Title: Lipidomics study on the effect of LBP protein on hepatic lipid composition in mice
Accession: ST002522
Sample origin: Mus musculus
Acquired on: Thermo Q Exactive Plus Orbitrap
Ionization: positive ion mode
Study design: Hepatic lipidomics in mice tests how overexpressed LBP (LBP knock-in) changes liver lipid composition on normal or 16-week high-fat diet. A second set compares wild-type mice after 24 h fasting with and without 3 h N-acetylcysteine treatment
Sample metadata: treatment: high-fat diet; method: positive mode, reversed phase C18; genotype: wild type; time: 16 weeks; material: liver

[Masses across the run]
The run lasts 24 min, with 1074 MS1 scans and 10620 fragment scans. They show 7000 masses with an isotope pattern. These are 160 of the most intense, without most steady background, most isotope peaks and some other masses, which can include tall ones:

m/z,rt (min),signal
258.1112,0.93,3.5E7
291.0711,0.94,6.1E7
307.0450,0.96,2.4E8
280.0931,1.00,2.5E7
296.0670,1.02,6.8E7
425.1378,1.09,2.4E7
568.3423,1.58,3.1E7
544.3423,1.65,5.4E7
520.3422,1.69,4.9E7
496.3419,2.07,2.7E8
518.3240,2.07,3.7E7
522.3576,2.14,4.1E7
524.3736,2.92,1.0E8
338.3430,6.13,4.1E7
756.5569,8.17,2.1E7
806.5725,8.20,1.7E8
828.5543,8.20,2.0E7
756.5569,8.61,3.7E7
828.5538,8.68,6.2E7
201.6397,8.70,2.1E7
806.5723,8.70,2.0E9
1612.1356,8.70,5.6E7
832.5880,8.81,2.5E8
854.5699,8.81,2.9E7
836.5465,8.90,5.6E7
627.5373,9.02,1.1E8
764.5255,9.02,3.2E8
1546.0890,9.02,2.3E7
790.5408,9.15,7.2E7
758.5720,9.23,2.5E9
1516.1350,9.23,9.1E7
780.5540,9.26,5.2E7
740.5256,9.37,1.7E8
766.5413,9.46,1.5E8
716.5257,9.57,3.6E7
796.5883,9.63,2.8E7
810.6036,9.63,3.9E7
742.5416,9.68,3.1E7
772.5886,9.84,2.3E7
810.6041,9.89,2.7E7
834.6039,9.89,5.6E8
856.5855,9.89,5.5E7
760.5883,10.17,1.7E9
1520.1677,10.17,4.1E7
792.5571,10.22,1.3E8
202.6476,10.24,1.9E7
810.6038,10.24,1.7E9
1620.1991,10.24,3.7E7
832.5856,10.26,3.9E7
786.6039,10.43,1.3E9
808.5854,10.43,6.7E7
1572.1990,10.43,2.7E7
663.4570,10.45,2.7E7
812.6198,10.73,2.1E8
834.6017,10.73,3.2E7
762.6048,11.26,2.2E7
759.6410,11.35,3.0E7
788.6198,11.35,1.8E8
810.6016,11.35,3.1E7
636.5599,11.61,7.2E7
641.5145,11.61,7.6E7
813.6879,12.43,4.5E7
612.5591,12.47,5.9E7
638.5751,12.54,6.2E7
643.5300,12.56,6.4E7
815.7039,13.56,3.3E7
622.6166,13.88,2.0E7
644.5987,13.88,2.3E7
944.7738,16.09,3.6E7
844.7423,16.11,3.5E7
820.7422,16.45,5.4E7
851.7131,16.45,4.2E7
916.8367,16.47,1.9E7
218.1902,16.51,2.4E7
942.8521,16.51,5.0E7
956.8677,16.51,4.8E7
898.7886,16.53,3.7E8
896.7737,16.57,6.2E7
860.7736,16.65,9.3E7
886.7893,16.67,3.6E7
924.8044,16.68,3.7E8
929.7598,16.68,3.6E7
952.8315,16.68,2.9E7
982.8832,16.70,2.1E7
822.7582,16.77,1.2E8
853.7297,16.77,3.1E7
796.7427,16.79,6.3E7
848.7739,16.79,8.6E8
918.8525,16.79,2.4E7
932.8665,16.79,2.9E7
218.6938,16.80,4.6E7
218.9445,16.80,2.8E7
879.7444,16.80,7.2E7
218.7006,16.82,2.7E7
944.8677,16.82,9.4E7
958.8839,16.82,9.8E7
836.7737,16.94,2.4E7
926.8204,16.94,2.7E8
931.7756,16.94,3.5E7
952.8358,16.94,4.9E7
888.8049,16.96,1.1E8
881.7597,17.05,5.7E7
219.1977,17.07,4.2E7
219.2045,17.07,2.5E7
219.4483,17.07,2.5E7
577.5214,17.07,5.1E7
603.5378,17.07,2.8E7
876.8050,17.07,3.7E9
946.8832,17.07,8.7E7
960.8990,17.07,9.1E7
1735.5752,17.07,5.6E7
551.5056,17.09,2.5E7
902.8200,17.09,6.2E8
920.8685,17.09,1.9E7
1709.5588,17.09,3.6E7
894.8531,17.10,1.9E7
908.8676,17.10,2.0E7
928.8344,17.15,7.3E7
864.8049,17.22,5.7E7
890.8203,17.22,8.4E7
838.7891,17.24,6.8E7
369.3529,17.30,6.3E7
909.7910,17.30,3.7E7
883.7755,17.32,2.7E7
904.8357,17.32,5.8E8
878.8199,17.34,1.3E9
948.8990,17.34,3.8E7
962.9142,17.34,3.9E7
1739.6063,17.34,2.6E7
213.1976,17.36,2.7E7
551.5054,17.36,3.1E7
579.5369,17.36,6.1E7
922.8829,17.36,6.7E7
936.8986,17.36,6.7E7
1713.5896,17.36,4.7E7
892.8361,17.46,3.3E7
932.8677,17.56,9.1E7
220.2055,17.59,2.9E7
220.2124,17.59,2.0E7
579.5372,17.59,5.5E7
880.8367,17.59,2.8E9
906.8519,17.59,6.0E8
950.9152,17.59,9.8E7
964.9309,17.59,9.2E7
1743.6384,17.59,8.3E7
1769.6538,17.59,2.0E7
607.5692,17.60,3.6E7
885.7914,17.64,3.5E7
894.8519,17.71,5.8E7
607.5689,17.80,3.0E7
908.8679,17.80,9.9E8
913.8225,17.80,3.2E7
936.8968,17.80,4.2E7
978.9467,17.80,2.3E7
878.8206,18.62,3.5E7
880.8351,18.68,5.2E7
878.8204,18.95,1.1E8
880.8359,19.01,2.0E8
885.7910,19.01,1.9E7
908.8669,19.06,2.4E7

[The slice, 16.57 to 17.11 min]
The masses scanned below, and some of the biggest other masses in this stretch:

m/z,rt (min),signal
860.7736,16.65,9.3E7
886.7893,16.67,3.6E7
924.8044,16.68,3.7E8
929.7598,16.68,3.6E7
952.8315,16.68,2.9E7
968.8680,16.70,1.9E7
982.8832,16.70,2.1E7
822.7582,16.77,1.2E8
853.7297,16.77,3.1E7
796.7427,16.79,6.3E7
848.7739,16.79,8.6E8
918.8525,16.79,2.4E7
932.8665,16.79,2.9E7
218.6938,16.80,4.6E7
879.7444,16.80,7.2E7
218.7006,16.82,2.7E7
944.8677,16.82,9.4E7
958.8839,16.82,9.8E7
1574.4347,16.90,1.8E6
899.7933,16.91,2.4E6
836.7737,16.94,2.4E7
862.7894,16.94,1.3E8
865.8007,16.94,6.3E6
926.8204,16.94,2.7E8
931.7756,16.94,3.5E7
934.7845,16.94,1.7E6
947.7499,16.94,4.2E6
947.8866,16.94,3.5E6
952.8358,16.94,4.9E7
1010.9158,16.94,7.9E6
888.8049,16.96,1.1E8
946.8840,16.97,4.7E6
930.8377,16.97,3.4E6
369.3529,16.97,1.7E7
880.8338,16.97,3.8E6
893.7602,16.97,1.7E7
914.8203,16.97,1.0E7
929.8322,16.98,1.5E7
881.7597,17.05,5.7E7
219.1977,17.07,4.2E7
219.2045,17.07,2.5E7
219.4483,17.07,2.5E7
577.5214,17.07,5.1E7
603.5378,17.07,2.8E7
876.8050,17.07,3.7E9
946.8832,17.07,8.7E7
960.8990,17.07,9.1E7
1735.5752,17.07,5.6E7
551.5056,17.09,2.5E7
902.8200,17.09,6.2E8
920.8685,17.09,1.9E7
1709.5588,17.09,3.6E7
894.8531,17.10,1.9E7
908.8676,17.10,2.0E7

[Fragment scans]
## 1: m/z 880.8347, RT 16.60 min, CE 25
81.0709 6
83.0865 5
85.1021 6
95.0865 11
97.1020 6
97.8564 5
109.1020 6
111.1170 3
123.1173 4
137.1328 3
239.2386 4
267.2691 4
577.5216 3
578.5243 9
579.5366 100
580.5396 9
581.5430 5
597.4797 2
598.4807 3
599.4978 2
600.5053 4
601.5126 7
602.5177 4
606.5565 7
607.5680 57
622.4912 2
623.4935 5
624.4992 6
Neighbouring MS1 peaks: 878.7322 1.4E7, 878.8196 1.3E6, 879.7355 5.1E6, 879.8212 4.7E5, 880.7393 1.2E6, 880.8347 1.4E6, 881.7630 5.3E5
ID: [M+NH4]+ of TG 52:0, C55H106O6 (rule-based lipid annotation). Only the total of carbons and double bonds is known.
Peak formulas, by exact mass:
81.0709 C6H9+
83.0865 C6H11+
85.1021 C6H13+
95.0865 C7H11+
97.1020 C7H13+
109.1020 C8H13+
123.1173 C9H15+

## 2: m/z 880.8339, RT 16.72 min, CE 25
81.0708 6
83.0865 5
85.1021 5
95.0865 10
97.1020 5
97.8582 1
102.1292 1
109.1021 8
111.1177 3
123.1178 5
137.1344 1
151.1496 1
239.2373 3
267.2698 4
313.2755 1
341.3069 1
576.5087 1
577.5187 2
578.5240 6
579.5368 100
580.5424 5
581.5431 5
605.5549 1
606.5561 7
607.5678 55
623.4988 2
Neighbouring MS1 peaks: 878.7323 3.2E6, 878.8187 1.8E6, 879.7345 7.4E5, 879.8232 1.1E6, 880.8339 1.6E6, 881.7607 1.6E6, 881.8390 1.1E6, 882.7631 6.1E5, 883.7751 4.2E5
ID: [M+NH4]+ of TG 52:0, C55H106O6 (rule-based lipid annotation).
Peak formulas, by exact mass:
81.0708 C6H9+
83.0865 C6H11+
85.1021 C6H13+
95.0865 C7H11+
97.1020 C7H13+
109.1021 C8H13+
123.1178 C9H15+
267.2698 C18H35O+

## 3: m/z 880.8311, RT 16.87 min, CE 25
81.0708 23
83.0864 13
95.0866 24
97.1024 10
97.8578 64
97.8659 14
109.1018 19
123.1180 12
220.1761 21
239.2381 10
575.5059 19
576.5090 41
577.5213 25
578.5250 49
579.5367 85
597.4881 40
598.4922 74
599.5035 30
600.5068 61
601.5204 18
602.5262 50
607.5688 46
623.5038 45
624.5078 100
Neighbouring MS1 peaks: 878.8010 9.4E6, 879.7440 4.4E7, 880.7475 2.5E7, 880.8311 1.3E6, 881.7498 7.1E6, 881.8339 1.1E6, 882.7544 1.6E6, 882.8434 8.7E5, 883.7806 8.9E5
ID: Ion formula probably C55H108NO6+. What was isolated is the M+2 isotope of that ion. The spectrum may be mixed.

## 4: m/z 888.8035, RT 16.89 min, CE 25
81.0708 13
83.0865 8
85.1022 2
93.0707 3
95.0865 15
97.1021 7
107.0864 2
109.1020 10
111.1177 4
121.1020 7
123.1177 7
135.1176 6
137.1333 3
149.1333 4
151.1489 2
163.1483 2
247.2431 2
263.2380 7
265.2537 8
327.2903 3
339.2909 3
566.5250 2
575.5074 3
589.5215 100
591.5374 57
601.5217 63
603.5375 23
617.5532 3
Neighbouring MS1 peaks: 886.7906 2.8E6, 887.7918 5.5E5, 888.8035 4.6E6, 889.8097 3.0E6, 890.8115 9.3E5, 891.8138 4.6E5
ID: triacylglycerol; TG 53:3; C56H102O6; [M+NH4]+.
Peak formulas, by exact mass:
81.0708 C6H9+
83.0865 C6H11+
95.0865 C7H11+
97.1021 C7H13+
109.1020 C8H13+
121.1020 C9H13+
123.1177 C9H15+
135.1176 C10H15+
603.5375 C39H71O4+

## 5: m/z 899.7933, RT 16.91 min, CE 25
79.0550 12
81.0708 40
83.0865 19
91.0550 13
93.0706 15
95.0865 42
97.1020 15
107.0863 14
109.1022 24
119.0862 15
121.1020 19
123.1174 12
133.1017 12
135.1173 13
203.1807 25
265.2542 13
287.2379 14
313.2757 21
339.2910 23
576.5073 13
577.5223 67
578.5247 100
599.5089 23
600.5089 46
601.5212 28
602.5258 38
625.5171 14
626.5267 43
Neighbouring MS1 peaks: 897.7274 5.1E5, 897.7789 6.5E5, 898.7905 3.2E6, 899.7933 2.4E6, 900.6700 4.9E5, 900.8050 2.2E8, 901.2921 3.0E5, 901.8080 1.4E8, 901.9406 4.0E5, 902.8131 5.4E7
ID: Ion formula C57H104NO6+; adduct and structure open. What was isolated is the M+1 isotope of that ion.

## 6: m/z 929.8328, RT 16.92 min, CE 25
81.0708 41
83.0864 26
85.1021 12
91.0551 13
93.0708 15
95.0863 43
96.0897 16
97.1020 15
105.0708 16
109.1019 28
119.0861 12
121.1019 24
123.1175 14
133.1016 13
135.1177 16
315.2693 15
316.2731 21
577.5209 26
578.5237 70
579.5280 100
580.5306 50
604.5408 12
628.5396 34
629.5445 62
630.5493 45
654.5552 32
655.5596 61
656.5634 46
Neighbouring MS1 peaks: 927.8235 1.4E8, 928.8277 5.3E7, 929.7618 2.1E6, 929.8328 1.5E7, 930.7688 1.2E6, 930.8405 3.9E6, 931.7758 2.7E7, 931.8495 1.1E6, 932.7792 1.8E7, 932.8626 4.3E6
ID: Ion formula C58H109N2O6+; adduct and structure open. Another ion of the same compound would help confirm this.
Peak formulas, by exact mass:
81.0708 C6H9+
83.0864 C6H11+
85.1021 C6H13+
91.0551 C7H7+
93.0708 C7H9+
95.0863 C7H11+
97.1020 C7H13+
105.0708 C8H9+
109.1019 C8H13+
119.0861 C9H11+
121.1019 C9H13+
123.1175 C9H15+
133.1016 C10H13+
135.1177 C10H15+
577.5209 C32H69N2O6+
629.5445 C40H71NO4+•
630.5493 C40H72NO4+
655.5596 C42H73NO4+•

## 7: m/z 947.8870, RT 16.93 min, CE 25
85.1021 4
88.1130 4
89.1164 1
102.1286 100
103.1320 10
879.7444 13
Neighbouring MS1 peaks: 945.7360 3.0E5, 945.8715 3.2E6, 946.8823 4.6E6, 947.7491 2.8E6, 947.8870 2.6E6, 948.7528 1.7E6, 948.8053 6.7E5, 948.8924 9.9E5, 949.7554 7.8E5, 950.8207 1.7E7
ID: Ion formula probably C60H116NO6+. What was isolated is the M+1 isotope of that ion. The spectrum may be mixed.

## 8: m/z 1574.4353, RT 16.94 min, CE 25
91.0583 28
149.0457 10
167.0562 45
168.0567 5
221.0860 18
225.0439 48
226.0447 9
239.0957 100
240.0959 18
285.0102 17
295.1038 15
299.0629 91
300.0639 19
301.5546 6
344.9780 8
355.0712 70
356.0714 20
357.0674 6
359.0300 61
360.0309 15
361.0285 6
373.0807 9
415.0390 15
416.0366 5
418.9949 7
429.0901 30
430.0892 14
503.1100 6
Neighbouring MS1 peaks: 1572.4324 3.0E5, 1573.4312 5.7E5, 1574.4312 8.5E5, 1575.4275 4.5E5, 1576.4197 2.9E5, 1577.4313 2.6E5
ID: Reads as siloxane background ion.

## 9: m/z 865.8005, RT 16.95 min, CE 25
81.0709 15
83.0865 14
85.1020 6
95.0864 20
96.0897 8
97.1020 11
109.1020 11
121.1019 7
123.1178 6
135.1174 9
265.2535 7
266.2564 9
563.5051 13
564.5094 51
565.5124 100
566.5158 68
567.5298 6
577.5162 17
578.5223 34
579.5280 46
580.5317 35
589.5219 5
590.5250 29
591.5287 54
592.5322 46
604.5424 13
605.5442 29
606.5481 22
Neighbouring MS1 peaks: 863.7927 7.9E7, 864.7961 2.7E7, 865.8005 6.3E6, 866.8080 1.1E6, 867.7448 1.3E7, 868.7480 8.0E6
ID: Ion formula C56H106NaO4+; adduct and structure open. Another ion of the same compound would help confirm this.

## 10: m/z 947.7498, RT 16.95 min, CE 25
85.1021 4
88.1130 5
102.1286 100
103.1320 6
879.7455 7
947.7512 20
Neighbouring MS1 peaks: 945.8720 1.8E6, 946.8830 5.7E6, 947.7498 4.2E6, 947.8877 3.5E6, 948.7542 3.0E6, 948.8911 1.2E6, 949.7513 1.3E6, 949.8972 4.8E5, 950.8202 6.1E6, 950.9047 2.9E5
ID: Ion formula C59H104KO6+; adduct and structure open. Another ion of the same compound would help confirm this. Much of the strong signal is not assigned to this ion.

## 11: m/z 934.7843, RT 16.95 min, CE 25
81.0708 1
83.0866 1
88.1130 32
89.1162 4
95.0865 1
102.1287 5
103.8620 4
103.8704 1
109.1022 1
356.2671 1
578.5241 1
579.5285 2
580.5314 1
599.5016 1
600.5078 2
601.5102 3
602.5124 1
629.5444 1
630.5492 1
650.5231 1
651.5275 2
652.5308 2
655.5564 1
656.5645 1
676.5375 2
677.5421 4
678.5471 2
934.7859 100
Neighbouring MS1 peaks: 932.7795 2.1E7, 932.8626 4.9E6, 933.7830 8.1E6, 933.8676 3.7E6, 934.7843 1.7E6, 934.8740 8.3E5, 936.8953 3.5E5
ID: Ion formula probably C58H105NNaO6+. Another ion of the same compound would help confirm this.
Peak formulas, by exact mass:
88.1130 C5H14N+
102.1287 C6H16N+
652.5308 C40H71NNaO4+
677.5421 C42H72NNaO4+•
678.5471 C42H73NNaO4+
934.7859 C58H105NNaO6+ precursor

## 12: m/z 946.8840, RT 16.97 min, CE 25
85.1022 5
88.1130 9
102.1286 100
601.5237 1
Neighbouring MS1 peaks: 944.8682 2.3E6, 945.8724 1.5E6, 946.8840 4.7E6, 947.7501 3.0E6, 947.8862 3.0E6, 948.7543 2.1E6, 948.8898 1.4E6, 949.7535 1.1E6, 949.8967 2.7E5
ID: Ion formula probably C60H116NO6+.
Peak formulas, by exact mass:
85.1022 C6H13+

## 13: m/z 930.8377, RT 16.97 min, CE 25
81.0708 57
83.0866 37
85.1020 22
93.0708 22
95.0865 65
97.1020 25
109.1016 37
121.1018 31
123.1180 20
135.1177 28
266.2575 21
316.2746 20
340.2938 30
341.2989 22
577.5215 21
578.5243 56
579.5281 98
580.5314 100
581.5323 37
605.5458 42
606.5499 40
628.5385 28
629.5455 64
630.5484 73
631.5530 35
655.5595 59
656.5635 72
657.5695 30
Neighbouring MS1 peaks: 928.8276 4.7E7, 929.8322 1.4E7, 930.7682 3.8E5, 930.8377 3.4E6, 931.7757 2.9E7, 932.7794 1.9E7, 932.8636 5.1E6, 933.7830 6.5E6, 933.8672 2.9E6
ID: By mass alone: 135.1177 C10H15+, 123.1180 C9H15+, 121.1018 C9H13+, 109.1016 C8H13+, 97.1020 C7H13+, 95.0865 C7H11+, 93.0708 C7H9+, 85.1020 C6H13+, 83.0866 C6H11+, 81.0708 C6H9+. No formula scored well. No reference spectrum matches.

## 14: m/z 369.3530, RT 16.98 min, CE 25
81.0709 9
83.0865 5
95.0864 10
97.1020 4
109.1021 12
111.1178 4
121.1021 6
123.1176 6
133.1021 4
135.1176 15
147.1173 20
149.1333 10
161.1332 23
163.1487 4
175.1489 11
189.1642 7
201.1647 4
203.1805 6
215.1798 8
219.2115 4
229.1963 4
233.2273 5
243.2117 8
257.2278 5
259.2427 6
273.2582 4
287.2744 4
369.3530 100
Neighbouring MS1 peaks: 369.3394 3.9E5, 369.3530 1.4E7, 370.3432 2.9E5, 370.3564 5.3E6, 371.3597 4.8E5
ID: Ion formula C27H45+; adduct and structure open. Possibly formed in the source.
Peak formulas, by exact mass:
81.0709 C6H9+
83.0865 C6H11+
95.0864 C7H11+
97.1020 C7H13+
109.1021 C8H13+
111.1178 C8H15+
121.1021 C9H13+
123.1176 C9H15+
133.1021 C10H13+
135.1176 C10H15+
147.1173 C11H15+
149.1333 C11H17+
161.1332 C12H17+
163.1487 C12H19+
175.1489 C13H19+
201.1647 C15H21+
203.1805 C15H23+
229.1963 C17H25+
257.2278 C19H29+
369.3530 C27H45+ precursor

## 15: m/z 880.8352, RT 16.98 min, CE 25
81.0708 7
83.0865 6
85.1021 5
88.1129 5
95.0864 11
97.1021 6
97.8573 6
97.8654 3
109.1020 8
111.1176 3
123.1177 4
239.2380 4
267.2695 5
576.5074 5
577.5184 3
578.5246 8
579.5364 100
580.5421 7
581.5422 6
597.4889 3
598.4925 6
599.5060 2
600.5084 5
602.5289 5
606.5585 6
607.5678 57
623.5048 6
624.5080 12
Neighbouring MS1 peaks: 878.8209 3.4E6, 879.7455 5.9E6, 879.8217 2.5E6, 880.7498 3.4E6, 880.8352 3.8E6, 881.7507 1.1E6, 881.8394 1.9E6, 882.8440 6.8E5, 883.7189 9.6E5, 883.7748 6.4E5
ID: Lipid: TG 52:0 (C55H106O6, [M+NH4]+). Only the total of carbons and double bonds is known.
Peak formulas, by exact mass:
81.0708 C6H9+
83.0865 C6H11+
85.1021 C6H13+
88.1129 C5H14N+
95.0864 C7H11+
97.1021 C7H13+
109.1020 C8H13+
239.2380 C16H31O+
267.2695 C18H35O+

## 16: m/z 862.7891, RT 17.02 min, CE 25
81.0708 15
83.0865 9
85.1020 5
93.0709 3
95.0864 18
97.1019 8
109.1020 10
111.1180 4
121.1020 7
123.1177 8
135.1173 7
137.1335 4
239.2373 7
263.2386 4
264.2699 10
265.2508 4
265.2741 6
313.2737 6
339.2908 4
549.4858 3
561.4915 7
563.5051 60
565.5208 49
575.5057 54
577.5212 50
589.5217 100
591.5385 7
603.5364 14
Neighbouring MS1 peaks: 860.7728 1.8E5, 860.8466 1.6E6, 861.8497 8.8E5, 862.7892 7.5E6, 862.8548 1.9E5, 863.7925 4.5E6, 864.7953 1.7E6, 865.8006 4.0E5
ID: Level 3: TG 51:2 | C54H100O6 | [M+NH4]+.
Peak formulas, by exact mass:
81.0708 C6H9+
83.0865 C6H11+
85.1020 C6H13+
95.0864 C7H11+
97.1019 C7H13+
109.1020 C8H13+
121.1020 C9H13+
123.1177 C9H15+
135.1173 C10H15+
263.2386 C18H31O+
264.2699 C18H34N+
561.4915 C36H65O4+
591.5385 C38H71O4+

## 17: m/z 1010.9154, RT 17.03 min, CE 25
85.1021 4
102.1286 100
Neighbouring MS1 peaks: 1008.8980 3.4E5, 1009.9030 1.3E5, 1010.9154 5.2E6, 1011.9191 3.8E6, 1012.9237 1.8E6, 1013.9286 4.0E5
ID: Ion formula probably C65H120NO6+. A better scan would help confirm this.
Peak formulas, by exact mass:
85.1021 C6H13+

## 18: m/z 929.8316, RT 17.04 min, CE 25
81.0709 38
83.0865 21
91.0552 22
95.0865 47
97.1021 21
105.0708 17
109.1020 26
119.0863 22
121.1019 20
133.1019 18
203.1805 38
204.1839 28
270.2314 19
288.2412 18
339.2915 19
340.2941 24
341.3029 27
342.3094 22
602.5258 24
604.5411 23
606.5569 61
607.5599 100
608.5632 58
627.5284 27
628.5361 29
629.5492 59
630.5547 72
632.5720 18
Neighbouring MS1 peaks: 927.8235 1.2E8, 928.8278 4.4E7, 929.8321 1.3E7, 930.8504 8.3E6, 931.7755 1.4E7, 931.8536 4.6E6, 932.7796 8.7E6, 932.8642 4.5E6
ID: Ion formula C58H109N2O6+; adduct and structure open. Another ion of the same compound would help confirm this.
Peak formulas, by exact mass:
81.0709 C6H9+
83.0865 C6H11+
91.0552 C7H7+
95.0865 C7H11+
97.1021 C7H13+
105.0708 C8H9+
109.1020 C8H13+
119.0863 C9H11+
121.1019 C9H13+
133.1019 C10H13+
203.1805 C15H23+
339.2915 C21H39O3+
627.5284 C40H69NO4+•
628.5361 C40H70NO4+
629.5492 C36H73N2O6+

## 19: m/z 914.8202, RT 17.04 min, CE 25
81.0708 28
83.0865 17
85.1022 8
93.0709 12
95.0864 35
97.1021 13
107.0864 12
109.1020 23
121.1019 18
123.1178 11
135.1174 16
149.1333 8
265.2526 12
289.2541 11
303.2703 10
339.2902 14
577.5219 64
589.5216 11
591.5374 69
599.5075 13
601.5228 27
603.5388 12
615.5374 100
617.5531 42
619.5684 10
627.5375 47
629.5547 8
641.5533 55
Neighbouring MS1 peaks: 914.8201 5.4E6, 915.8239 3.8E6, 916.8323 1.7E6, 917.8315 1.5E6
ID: Level 3: TG 55:4 | C58H104O6 | [M+NH4]+.
Peak formulas, by exact mass:
81.0708 C6H9+
83.0865 C6H11+
85.1022 C6H13+
93.0709 C7H9+
95.0864 C7H11+
97.1021 C7H13+
107.0864 C8H11+
109.1020 C8H13+
121.1019 C9H13+
123.1178 C9H15+
135.1174 C10H15+
149.1333 C11H17+
289.2541 C20H33O+
303.2703 C21H35O+
577.5219 C37H69O4+
599.5075 C39H67O4+
601.5228 C39H69O4+
603.5388 C39H71O4+
629.5547 C41H73O4+
641.5533 C42H73O4+

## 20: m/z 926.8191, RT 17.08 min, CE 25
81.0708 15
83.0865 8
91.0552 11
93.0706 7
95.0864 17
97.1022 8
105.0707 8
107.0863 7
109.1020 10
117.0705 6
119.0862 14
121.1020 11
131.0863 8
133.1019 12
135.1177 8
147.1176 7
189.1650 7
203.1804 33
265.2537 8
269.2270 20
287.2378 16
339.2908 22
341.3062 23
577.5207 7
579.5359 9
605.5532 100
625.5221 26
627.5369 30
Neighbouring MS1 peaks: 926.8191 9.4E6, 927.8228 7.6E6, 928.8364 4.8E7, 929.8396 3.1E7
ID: Appears at about the same time as scan 10, and together they fit one molecule, C59H104O6, as [M+K]+ there and [M+NH4]+ here. The ion is then C59H108NO6+.
Peak formulas, by exact mass:
81.0708 C6H9+
83.0865 C6H11+
91.0552 C7H7+
93.0706 C7H9+
95.0864 C7H11+
97.1022 C7H13+
105.0707 C8H9+
107.0863 C8H11+
109.1020 C8H13+
117.0705 C9H9+
119.0862 C9H11+
121.1020 C9H13+
131.0863 C10H11+
133.1019 C10H13+
135.1177 C10H15+
147.1176 C11H15+
189.1650 C14H21+
203.1804 C15H23+
605.5532 C39H73O4+
625.5221 C41H69O4+

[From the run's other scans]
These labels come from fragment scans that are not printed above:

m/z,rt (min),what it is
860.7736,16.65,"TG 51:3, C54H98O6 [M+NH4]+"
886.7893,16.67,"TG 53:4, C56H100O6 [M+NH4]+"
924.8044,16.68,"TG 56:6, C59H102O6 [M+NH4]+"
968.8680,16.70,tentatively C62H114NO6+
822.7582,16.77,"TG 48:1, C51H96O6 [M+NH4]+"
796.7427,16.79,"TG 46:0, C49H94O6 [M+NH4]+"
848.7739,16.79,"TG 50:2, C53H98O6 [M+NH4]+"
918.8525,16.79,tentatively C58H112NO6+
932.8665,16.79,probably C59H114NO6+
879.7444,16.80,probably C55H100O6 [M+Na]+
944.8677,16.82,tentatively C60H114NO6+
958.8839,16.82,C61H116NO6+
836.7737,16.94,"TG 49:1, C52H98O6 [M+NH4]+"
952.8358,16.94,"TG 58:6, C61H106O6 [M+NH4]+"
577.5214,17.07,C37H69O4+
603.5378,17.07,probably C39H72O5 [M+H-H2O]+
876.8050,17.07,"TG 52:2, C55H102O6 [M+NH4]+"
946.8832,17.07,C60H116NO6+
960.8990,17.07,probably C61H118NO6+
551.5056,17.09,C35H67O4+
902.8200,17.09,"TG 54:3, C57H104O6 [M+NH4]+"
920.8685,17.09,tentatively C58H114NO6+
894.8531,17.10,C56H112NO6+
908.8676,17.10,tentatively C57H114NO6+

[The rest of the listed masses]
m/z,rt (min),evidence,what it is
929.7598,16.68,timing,probably [M+Na]+ of the molecule that gives 924.8044 (TG 56:6)
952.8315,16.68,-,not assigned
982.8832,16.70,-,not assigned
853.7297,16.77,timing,probably [M+Na]+ of the molecule that gives 848.7739 (TG 50:2)
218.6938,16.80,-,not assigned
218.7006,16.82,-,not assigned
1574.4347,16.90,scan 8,probably a siloxane background ion
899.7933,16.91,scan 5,perhaps an isotope peak of C57H104NO6+
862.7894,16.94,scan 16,"TG 51:2, C54H100O6 [M+NH4]+"
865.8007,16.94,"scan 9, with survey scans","probably an isotope peak of 862.7894, and not the ion that its scan alone suggests"
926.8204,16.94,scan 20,probably C59H104O6 [M+NH4]+
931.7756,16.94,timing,probably [M+Na]+ of the molecule that gives 926.8204 (C59H104O6)
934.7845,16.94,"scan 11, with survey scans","probably an isotope peak of 931.7756, and not the ion that its scan alone suggests"
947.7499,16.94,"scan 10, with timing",probably [M+K]+ of the molecule that gives 926.8204 (C59H104O6)
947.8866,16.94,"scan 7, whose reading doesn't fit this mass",not assigned
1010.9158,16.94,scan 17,tentatively C65H120NO6+
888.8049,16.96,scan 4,"TG 53:3, C56H102O6 [M+NH4]+"
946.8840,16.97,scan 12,tentatively C60H116NO6+
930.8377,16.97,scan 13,not assigned
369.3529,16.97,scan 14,C27H45+
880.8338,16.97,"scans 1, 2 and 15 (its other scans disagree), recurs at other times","TG 52:0, C55H106O6 [M+NH4]+ (perhaps background, or a peak's tail)"
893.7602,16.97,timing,probably [M+Na]+ of the molecule that gives 888.8049 (TG 53:3)
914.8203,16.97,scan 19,"TG 55:4, C58H104O6 [M+NH4]+"
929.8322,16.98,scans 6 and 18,probably C58H109N2O6+
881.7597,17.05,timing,probably [M+Na]+ of the molecule that gives 876.8050 (TG 52:2)
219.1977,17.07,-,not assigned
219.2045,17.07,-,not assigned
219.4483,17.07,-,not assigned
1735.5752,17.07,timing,probably [2M+NH4]+ of the molecule that gives 876.8050 (TG 52:2)
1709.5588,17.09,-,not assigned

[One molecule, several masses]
- At 16.68 min, 2 masses probably come from one molecule, TG 56:6 (C59H102O6): 924.8044 [M+NH4]+ and 929.7598 [M+Na]+.
- At 16.79 min, 2 masses probably come from one molecule, TG 50:2 (C53H98O6): 848.7739 [M+NH4]+ and 853.7297 [M+Na]+.
- At 16.94 min, 3 masses probably come from one molecule, C59H104O6: 926.8204 [M+NH4]+, 931.7756 [M+Na]+ and 947.7499 [M+K]+.
- At 16.96 min, 2 masses probably come from one molecule, TG 53:3 (C56H102O6): 888.8049 [M+NH4]+ and 893.7602 [M+Na]+.
- At 17.07 min, 3 masses probably come from one molecule, TG 52:2 (C55H102O6): 876.8050 [M+NH4]+, 881.7597 [M+Na]+ and 1735.5752 [2M+NH4]+.